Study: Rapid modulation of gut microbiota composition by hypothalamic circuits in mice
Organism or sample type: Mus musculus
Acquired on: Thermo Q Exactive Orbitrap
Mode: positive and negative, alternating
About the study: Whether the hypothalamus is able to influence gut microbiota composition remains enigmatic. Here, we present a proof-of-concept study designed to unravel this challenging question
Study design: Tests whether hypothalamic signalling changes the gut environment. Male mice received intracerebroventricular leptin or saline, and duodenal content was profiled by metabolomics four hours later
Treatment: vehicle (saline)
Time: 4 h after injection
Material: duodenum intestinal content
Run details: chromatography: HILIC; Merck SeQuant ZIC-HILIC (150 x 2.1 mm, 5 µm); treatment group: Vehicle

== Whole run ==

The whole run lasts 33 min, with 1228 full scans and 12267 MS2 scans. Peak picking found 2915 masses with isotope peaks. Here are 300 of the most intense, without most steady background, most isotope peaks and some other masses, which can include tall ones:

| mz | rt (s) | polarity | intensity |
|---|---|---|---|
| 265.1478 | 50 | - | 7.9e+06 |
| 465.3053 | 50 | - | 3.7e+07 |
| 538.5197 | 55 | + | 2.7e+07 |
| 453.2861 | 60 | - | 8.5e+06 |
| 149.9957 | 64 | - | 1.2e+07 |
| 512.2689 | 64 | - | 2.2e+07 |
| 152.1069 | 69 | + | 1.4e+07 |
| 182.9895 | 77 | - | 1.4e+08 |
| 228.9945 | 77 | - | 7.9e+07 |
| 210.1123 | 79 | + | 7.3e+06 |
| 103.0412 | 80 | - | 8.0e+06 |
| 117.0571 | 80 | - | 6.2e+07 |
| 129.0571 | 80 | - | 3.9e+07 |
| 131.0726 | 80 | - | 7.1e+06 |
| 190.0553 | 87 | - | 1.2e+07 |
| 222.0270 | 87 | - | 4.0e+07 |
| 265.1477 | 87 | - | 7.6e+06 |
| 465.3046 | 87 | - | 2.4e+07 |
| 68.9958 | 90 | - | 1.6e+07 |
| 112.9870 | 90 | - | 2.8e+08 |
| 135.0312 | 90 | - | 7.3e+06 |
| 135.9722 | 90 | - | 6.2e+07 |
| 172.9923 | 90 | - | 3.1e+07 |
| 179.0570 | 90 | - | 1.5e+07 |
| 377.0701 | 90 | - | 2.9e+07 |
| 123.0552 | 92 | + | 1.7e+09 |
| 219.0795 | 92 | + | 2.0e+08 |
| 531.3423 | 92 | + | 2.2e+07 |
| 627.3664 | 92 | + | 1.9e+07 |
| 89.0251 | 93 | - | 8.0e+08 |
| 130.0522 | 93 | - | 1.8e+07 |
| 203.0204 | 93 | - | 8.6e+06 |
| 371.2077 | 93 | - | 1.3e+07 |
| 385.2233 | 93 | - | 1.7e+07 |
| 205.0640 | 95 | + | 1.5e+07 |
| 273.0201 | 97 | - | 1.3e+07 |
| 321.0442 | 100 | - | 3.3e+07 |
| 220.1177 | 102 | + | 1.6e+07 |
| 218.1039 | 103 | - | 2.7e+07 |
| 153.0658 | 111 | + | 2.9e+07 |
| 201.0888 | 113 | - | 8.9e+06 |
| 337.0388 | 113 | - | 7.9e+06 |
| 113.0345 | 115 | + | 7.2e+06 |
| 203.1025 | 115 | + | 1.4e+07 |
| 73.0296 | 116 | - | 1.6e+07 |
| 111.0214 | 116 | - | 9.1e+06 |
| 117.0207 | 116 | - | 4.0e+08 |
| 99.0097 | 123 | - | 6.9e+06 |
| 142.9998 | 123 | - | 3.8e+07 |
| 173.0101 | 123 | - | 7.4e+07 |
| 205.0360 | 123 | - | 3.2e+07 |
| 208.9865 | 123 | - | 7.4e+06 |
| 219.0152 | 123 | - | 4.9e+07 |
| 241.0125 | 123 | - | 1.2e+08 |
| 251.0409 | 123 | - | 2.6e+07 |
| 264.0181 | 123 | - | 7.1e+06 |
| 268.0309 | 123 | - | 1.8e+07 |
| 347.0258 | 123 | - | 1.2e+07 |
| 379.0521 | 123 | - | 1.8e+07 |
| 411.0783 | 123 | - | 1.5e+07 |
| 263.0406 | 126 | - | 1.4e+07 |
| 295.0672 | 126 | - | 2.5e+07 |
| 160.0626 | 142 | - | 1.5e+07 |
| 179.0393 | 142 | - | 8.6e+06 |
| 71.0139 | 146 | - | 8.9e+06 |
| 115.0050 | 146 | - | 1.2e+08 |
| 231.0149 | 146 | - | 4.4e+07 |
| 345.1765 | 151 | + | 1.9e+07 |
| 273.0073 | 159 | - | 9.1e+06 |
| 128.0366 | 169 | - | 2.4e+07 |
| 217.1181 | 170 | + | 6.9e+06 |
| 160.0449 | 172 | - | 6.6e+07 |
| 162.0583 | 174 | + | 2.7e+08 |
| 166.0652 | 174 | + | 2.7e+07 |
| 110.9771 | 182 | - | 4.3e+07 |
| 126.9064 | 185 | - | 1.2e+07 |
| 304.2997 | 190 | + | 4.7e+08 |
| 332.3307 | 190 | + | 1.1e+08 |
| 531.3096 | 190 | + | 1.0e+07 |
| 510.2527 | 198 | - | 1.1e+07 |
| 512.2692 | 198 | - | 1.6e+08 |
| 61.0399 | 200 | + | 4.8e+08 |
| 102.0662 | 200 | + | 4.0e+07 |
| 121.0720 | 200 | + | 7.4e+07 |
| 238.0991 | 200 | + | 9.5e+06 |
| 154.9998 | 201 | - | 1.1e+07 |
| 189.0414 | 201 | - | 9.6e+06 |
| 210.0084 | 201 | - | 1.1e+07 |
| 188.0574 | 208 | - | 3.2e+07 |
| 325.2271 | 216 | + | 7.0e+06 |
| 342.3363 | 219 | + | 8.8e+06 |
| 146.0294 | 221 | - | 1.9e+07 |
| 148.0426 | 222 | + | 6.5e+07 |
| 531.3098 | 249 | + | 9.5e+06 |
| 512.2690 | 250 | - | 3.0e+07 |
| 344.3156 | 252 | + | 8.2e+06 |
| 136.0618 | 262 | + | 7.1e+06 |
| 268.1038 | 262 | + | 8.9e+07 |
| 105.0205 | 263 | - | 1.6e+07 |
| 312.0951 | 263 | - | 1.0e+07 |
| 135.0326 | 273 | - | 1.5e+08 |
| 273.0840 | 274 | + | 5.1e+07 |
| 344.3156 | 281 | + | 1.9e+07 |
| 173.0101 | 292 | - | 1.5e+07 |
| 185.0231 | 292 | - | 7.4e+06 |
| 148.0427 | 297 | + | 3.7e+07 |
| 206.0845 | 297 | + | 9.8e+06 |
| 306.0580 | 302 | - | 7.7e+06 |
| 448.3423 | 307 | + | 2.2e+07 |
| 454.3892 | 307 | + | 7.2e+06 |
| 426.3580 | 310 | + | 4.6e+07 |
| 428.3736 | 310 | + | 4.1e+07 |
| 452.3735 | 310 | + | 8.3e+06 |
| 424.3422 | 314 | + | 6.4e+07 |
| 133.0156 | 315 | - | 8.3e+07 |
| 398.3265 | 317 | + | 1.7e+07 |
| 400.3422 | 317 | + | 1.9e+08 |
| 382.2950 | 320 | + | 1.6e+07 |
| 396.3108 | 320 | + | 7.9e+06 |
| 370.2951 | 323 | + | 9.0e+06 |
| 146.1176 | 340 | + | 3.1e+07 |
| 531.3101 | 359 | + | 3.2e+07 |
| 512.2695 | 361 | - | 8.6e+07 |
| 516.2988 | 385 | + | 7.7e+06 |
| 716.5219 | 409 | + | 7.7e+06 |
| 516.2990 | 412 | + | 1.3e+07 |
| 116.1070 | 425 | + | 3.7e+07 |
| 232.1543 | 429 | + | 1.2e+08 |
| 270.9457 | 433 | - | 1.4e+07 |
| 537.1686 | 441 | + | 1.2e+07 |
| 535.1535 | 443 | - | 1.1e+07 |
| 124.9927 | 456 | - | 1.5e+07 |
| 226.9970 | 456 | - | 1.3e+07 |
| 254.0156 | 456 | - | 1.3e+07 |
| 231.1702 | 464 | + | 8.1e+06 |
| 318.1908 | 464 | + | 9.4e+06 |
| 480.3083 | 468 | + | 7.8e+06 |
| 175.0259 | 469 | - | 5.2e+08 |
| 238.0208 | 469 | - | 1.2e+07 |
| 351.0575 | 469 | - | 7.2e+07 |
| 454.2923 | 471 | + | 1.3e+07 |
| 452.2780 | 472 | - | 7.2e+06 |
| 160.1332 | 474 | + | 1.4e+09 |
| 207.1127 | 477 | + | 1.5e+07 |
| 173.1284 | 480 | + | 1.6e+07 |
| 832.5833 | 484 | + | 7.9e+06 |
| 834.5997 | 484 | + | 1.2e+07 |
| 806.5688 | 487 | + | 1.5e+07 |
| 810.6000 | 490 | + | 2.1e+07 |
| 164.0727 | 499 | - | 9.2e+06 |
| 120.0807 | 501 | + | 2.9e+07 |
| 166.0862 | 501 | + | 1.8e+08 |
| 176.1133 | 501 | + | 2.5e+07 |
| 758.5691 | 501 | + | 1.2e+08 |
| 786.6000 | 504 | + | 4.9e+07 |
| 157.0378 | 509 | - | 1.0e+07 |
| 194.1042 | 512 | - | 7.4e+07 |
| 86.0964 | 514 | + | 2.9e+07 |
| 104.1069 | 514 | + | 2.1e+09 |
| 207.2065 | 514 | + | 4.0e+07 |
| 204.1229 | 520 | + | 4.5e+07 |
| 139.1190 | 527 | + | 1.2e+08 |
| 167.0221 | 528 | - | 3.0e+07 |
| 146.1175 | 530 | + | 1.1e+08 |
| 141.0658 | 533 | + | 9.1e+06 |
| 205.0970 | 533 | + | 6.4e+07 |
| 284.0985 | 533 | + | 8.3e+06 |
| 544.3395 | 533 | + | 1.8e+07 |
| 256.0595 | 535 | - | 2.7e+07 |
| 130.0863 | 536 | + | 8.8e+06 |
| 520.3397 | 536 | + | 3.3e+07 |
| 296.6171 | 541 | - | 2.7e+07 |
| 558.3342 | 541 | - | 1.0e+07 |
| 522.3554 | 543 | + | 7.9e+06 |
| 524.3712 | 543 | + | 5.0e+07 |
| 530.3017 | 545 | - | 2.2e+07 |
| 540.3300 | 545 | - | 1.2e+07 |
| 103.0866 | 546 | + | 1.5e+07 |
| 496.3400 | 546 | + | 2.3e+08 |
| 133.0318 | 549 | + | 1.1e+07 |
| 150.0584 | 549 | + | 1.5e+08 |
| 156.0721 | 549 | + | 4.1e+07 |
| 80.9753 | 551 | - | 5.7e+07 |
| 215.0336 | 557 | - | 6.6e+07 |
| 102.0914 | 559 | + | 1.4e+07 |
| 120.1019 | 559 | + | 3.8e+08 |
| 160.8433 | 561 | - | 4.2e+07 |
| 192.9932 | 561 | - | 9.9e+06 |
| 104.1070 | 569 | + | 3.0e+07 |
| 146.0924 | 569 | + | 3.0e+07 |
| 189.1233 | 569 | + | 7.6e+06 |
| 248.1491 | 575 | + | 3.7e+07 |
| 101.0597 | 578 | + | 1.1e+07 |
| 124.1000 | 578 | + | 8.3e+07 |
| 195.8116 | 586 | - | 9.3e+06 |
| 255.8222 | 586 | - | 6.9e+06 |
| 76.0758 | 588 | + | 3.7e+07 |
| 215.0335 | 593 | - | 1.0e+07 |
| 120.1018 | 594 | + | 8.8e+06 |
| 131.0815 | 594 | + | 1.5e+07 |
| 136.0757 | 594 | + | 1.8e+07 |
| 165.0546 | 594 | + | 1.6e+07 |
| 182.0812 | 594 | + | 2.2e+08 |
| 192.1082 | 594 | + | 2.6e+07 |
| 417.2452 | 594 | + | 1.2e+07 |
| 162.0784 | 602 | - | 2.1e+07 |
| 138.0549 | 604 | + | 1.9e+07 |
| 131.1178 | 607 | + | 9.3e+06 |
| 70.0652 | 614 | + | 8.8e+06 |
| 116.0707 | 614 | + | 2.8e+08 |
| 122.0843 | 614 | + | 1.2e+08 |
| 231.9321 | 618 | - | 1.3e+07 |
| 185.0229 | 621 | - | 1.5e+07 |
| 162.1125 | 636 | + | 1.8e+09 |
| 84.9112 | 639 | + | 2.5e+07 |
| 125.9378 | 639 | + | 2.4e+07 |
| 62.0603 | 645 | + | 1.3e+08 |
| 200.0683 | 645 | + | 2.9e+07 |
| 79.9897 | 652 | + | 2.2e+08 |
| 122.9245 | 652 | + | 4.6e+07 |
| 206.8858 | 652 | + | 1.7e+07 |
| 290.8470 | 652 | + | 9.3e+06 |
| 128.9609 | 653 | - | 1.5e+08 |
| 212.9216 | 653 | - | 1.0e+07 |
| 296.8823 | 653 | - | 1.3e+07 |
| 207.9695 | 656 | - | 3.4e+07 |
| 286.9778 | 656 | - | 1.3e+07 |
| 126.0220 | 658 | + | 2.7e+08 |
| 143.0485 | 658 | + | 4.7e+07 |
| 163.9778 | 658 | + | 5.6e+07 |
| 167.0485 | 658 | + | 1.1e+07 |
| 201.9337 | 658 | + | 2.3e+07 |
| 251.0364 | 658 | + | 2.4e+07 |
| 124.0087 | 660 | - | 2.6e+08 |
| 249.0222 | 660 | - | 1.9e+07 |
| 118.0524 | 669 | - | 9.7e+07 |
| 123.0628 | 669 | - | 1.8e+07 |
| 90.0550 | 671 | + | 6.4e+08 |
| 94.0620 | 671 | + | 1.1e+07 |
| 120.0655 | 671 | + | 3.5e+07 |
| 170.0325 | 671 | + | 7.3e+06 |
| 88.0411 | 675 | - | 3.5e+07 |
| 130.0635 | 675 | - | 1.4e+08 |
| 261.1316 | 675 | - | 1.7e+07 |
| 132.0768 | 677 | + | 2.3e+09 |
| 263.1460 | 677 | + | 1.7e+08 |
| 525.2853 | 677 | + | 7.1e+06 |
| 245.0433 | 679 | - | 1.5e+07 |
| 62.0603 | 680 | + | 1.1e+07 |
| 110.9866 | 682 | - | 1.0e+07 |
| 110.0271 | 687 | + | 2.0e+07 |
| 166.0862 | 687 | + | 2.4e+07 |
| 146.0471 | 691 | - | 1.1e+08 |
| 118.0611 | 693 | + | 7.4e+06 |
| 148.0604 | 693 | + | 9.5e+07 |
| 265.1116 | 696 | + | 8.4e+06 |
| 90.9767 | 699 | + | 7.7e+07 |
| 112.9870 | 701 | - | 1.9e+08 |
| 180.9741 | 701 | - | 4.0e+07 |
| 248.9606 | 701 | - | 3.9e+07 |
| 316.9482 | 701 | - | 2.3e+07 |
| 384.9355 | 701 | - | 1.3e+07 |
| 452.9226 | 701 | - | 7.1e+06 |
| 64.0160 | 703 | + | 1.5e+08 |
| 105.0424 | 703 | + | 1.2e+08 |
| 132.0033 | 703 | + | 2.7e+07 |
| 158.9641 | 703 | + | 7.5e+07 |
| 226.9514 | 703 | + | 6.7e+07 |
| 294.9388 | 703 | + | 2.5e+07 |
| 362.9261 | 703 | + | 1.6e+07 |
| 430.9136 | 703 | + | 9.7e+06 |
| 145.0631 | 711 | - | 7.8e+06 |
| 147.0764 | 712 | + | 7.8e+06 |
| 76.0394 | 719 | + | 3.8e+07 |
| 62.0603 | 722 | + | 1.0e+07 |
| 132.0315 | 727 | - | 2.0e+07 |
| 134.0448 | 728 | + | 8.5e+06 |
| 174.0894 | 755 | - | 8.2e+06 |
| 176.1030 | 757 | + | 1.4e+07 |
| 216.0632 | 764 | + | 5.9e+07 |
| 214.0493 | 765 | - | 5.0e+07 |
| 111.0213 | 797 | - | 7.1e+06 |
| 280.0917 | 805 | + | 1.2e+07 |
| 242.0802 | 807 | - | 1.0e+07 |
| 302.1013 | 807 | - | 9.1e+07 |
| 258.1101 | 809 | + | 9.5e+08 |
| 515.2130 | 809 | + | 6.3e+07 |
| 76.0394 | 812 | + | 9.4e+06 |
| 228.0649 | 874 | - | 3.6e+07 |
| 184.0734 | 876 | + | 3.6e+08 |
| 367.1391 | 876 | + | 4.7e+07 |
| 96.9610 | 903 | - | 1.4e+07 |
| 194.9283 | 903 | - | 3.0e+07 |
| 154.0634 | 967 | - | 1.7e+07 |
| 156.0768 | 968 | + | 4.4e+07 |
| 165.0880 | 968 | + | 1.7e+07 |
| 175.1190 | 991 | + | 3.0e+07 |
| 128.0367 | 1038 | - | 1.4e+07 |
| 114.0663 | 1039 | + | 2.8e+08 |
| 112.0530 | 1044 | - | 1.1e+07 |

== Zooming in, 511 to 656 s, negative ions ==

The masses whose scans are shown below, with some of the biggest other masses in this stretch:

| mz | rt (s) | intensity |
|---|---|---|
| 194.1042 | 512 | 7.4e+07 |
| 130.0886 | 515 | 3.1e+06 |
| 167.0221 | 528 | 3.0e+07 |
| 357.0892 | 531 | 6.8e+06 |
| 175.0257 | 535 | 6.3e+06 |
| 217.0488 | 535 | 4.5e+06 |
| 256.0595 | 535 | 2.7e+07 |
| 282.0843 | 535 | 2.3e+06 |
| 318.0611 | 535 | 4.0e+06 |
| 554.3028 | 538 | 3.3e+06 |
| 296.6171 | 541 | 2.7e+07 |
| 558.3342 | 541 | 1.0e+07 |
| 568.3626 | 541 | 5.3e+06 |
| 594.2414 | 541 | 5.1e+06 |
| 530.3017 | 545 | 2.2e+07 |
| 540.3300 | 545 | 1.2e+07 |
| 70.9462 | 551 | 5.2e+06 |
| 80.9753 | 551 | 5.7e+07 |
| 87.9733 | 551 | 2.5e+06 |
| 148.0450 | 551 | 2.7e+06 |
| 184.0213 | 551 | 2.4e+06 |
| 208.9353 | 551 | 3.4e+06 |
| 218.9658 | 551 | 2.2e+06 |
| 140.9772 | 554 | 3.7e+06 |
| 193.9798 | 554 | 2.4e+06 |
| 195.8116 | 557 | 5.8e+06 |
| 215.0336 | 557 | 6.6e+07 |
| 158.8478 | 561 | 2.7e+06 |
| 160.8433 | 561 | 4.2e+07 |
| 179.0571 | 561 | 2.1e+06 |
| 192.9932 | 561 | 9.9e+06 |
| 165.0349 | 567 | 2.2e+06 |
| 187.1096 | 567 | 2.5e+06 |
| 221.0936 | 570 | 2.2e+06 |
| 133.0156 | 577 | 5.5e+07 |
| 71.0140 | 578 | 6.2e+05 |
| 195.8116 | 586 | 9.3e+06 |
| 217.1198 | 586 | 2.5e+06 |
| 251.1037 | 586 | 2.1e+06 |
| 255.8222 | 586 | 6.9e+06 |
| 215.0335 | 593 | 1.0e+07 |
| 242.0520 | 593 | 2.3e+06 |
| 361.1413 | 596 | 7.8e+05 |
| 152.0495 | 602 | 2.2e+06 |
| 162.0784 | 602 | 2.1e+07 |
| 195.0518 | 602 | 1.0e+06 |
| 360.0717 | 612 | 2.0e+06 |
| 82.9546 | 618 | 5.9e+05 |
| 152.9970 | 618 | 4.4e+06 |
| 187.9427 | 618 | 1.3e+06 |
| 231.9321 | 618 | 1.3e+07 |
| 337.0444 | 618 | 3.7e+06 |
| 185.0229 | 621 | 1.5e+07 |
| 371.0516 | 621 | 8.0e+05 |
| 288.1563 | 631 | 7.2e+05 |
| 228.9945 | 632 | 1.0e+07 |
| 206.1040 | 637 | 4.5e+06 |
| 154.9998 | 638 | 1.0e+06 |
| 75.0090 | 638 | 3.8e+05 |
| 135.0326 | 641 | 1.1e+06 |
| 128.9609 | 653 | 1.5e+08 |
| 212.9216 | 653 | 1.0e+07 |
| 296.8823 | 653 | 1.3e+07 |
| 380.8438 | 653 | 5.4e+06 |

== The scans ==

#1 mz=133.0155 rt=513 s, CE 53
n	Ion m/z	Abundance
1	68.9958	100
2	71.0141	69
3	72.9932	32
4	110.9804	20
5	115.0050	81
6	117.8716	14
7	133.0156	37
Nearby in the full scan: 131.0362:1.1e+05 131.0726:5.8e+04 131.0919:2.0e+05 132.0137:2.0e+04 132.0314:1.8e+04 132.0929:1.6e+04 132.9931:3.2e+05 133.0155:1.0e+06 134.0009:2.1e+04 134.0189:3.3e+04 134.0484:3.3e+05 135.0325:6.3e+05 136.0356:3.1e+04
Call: Neutral losses: H2O to 115.0050. By mass alone: 72.9932 C2HO3-, 71.0141 C3H3O2-.

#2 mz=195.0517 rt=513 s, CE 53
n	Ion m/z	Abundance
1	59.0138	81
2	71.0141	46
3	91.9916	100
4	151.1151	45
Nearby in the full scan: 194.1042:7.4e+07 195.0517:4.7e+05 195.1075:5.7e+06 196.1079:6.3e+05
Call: Tentative composition C6H11O7-. Another ion of the same compound would help confirm this. The spectrum may be mixed.

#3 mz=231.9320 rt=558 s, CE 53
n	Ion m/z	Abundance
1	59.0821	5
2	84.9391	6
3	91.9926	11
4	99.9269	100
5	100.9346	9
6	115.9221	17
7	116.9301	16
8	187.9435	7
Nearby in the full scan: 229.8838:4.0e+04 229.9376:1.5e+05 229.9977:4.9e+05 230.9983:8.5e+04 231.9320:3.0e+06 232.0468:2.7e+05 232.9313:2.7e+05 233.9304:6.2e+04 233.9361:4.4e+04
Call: Likely inorganic or metal-containing ion.

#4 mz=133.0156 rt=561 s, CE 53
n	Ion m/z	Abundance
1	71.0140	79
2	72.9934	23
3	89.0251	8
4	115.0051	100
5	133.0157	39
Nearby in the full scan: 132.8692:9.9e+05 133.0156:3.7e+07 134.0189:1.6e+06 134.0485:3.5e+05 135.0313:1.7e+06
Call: Neutral losses: H2O to 115.0051, C2H4O2 to 72.9934. By mass alone: 72.9934 C2HO3-, 71.0140 C3H3O2-.

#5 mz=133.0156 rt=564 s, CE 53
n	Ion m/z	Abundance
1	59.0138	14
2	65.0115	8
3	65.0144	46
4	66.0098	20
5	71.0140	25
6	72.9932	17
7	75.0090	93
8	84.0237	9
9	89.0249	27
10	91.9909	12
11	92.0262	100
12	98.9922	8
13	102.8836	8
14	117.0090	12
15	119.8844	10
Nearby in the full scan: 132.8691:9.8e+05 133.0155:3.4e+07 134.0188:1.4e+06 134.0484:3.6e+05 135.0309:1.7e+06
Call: Ion formula C4H5O5-; adduct and structure open.

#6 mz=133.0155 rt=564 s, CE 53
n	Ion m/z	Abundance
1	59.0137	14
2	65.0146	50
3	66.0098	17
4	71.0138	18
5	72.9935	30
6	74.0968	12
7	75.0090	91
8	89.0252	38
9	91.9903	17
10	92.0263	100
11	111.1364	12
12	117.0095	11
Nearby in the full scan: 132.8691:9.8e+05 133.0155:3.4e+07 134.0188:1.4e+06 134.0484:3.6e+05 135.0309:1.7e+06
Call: Ion formula C4H5O5-; adduct and structure open.

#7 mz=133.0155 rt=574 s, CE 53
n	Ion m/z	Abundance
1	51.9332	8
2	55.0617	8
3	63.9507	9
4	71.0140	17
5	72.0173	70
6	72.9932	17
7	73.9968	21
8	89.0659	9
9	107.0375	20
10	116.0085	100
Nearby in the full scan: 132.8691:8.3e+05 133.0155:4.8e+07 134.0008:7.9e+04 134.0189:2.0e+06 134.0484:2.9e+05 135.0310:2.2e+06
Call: Tentative composition C5HN4O-. This scan alone may not settle the call. Some main peaks are unassigned, so the spectrum may be mixed.

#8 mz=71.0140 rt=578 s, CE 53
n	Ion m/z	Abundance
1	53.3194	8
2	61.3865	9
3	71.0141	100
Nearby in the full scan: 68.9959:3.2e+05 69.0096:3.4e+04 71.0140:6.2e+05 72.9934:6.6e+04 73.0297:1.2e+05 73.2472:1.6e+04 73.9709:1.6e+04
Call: Ion formula C3H3O2-; adduct and structure open. Possibly formed in the source.

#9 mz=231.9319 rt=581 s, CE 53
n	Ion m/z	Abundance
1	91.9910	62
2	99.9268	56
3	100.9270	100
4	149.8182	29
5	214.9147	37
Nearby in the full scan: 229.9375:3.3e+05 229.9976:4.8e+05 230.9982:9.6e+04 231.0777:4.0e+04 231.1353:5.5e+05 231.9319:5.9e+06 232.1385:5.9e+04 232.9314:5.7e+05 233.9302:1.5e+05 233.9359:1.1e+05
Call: Likely inorganic or metal-containing ion.

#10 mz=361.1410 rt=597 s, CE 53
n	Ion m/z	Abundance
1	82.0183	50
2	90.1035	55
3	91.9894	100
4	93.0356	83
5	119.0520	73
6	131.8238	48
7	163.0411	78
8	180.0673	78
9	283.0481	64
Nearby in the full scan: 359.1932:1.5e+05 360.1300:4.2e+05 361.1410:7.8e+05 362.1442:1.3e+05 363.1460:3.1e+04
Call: Ion formula C18H21N2O6-; adduct and structure open. This scan alone may not settle the call.
Annotated peaks: 82.0183 C3H2N2O-•; 93.0356 C6H5O-; 163.0411 C9H7O3- (loss of C9H14N2O3); 180.0673 C9H10NO3- (loss of C9H11NO3); 283.0481 C15H9NO5-•

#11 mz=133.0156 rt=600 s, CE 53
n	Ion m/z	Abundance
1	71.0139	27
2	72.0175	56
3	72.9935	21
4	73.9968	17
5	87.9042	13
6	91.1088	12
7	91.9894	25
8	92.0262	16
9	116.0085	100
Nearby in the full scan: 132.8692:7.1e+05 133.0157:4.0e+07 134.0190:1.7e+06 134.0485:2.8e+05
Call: Tentative composition C5HN4O-. This scan alone may not settle the call. Some main peaks are unassigned, so the spectrum may be mixed.

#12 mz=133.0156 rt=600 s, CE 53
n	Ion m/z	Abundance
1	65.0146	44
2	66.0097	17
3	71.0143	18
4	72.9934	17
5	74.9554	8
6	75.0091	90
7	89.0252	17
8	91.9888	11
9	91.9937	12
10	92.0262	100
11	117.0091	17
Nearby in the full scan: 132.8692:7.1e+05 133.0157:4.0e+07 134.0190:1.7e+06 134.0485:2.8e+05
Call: Ion formula C4H5O5-; adduct and structure open. Some main peaks are unassigned, so the spectrum may be mixed.

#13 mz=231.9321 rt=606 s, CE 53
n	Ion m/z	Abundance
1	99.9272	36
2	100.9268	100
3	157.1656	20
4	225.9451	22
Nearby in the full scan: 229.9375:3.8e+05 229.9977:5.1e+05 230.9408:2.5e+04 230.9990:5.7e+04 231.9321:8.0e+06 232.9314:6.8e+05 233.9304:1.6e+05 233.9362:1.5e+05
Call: Likely inorganic or metal-containing ion.

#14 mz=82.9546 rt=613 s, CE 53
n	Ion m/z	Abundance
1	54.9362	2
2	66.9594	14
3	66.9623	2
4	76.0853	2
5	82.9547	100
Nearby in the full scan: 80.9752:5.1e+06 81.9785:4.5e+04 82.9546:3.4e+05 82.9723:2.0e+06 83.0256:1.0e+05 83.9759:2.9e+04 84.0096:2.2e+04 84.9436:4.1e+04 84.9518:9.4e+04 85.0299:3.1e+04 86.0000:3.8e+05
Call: Likely inorganic or metal-containing ion. The spectrum may be mixed.

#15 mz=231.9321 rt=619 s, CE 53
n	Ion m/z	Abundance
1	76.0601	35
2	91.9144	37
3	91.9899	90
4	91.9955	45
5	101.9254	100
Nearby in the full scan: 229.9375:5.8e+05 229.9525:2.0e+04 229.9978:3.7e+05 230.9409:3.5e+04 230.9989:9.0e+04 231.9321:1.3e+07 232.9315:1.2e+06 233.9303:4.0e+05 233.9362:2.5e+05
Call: Likely inorganic or metal-containing ion. This scan alone may not settle the call.

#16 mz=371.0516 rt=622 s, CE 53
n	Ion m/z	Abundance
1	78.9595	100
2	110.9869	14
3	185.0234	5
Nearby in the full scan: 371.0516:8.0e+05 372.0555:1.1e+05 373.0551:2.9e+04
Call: Likely inorganic or metal-containing ion.

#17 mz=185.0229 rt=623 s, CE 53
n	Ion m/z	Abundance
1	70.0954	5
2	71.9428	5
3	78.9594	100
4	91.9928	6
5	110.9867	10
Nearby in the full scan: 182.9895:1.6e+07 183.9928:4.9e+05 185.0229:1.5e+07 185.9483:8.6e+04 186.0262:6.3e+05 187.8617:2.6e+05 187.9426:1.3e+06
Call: Likely inorganic or metal-containing ion.

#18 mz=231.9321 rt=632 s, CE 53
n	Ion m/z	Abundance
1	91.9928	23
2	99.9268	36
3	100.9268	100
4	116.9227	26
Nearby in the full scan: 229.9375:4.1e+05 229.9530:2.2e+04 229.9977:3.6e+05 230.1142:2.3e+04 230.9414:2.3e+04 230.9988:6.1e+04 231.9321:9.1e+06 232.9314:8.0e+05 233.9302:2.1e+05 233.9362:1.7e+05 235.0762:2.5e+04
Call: Likely inorganic or metal-containing ion.

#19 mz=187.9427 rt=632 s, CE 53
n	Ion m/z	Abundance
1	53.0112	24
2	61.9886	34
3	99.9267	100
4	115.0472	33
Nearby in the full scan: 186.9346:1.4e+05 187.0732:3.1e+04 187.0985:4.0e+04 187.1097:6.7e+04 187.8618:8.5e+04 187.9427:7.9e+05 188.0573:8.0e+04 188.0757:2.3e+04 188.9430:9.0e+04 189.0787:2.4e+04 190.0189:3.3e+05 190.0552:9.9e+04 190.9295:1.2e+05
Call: Likely inorganic or metal-containing ion. This scan alone may not settle the call.

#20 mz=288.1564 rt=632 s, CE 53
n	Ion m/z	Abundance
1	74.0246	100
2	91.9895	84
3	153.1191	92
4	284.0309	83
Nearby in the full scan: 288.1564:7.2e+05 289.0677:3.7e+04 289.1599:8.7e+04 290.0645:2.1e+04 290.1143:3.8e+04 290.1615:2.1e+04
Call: Tentative composition C12H22N3O5-.
Annotated peaks: 74.0246 C2H4NO2-

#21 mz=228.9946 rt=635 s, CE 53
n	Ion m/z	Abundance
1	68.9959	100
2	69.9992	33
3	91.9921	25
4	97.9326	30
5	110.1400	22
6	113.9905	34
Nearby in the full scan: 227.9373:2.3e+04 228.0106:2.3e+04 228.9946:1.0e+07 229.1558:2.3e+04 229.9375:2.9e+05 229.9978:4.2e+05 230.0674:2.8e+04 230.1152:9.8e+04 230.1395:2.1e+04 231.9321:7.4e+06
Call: Tentative composition C4H3F6O4-. Another ion of the same compound would help confirm this.
Annotated peaks: 68.9959 CF3- (loss of C3H3F3O4)

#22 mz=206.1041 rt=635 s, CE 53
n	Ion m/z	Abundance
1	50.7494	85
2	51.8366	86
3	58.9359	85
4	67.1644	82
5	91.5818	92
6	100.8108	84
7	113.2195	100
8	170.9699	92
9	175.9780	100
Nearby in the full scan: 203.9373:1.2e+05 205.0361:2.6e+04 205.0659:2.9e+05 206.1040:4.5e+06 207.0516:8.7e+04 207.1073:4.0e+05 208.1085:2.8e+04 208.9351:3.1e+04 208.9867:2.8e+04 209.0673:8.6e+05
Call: Tentative composition C8H16NO5-. This scan alone may not settle the call. Some main peaks are unassigned, so the spectrum may be mixed.

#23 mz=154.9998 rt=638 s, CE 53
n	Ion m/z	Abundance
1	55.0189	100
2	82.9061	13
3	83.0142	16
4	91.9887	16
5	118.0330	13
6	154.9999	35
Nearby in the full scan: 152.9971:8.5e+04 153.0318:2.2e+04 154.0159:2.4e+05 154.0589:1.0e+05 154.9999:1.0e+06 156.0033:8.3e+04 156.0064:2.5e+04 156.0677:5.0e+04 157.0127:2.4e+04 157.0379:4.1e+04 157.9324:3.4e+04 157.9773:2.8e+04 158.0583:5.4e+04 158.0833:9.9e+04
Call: By mass alone: 83.0142 C4H3O2-.

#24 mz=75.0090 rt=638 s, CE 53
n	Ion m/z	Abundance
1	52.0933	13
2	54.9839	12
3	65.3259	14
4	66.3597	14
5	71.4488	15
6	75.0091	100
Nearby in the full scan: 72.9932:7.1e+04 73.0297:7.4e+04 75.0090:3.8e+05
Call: Tentative composition C2H3O3-. This scan alone may not settle the call.

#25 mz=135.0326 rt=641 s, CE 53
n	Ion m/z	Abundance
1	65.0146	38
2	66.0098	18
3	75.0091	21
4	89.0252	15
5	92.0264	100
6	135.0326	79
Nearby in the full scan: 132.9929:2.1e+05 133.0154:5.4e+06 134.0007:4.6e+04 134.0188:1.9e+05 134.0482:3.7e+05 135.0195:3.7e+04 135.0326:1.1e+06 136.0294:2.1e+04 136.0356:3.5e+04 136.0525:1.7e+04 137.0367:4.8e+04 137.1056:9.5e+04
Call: Neutral losses: HNCO to 92.0264.

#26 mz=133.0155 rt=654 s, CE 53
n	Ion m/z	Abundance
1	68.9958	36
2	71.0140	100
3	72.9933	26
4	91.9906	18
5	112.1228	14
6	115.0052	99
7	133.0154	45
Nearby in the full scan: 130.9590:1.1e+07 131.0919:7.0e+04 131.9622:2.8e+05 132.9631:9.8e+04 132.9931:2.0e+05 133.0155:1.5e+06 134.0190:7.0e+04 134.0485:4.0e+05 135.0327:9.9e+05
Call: Tentative composition C5HN4O-. This scan alone may not settle the call.

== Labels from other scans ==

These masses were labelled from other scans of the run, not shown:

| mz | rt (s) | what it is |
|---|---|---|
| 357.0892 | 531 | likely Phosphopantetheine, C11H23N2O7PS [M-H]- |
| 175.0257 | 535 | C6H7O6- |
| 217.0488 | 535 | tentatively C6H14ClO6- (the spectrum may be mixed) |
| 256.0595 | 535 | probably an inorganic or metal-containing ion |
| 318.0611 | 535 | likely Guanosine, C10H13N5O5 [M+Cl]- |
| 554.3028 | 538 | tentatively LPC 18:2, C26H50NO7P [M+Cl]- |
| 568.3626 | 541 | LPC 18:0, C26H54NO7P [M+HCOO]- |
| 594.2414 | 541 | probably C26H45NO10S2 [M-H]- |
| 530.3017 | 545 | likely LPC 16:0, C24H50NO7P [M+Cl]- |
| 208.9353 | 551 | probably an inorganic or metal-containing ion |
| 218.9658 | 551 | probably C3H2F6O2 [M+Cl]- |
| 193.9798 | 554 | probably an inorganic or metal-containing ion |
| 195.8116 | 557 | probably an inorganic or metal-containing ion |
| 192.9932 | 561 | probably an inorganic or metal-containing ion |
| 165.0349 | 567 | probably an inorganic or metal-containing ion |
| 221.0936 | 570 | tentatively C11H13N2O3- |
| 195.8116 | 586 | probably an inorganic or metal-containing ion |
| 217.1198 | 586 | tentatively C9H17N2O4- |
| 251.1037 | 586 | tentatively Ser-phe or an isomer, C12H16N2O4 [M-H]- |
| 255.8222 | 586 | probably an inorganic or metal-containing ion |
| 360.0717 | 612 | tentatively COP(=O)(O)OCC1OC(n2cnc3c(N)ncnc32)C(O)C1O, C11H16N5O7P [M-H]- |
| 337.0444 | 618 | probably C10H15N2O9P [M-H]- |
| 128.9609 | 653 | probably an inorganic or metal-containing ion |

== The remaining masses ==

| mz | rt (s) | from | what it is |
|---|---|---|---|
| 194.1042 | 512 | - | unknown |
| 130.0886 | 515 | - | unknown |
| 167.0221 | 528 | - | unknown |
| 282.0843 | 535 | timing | probably [M-H]- of the molecule that gives 318.0611 (likely Guanosine) |
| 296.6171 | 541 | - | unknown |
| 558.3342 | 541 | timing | probably [M+Cl]- of the molecule that gives 568.3626 (LPC 18:0) |
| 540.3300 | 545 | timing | probably [M+HCOO]- of the molecule that gives 530.3017 (likely LPC 16:0) |
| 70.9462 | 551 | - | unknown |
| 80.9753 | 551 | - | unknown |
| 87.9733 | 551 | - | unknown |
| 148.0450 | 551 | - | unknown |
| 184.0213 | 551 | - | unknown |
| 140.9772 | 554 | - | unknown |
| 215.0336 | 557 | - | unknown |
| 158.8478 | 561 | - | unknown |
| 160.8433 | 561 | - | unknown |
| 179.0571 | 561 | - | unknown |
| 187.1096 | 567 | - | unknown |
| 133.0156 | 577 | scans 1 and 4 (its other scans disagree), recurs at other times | unknown (perhaps background, or a peak's tail) |
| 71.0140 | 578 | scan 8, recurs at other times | probably C3H3O2- (perhaps background, or a peak's tail) |
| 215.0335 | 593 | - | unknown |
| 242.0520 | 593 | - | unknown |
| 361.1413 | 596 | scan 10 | probably C18H21N2O6- |
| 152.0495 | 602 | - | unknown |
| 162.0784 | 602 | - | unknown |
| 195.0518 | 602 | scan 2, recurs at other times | tentatively C6H11O7- (the spectrum may be mixed) (perhaps background, or a peak's tail) |
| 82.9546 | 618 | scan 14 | probably an inorganic or metal-containing ion |
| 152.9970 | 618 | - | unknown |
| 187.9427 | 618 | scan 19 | probably an inorganic or metal-containing ion |
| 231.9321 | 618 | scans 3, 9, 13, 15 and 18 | probably an inorganic or metal-containing ion |
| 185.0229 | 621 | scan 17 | probably an inorganic or metal-containing ion |
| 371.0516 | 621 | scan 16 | probably an inorganic or metal-containing ion |
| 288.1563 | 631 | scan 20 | tentatively C12H22N3O5- |
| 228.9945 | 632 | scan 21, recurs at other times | tentatively C4H3F6O4- (perhaps background, or a peak's tail) |
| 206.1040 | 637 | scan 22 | tentatively C8H16NO5- (the spectrum may be mixed) |
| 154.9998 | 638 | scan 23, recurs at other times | unknown (perhaps background, or a peak's tail) |
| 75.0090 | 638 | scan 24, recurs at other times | tentatively C2H3O3- (perhaps background, or a peak's tail) |
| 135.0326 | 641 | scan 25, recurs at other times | unknown (perhaps background, or a peak's tail) |
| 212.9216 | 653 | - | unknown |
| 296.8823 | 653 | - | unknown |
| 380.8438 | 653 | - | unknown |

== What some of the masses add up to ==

- At 535 s, 2 masses probably come from one molecule, likely Guanosine (C10H13N5O5): 318.0611 [M+Cl]- and 282.0843 [M-H]-.
- At 541 s, 2 masses probably come from one molecule, LPC 18:0 (C26H54NO7P): 568.3626 [M+HCOO]- and 558.3342 [M+Cl]-.
- At 545 s, 2 masses probably come from one molecule, likely LPC 16:0 (C24H50NO7P): 530.3017 [M+Cl]- and 540.3300 [M+HCOO]-.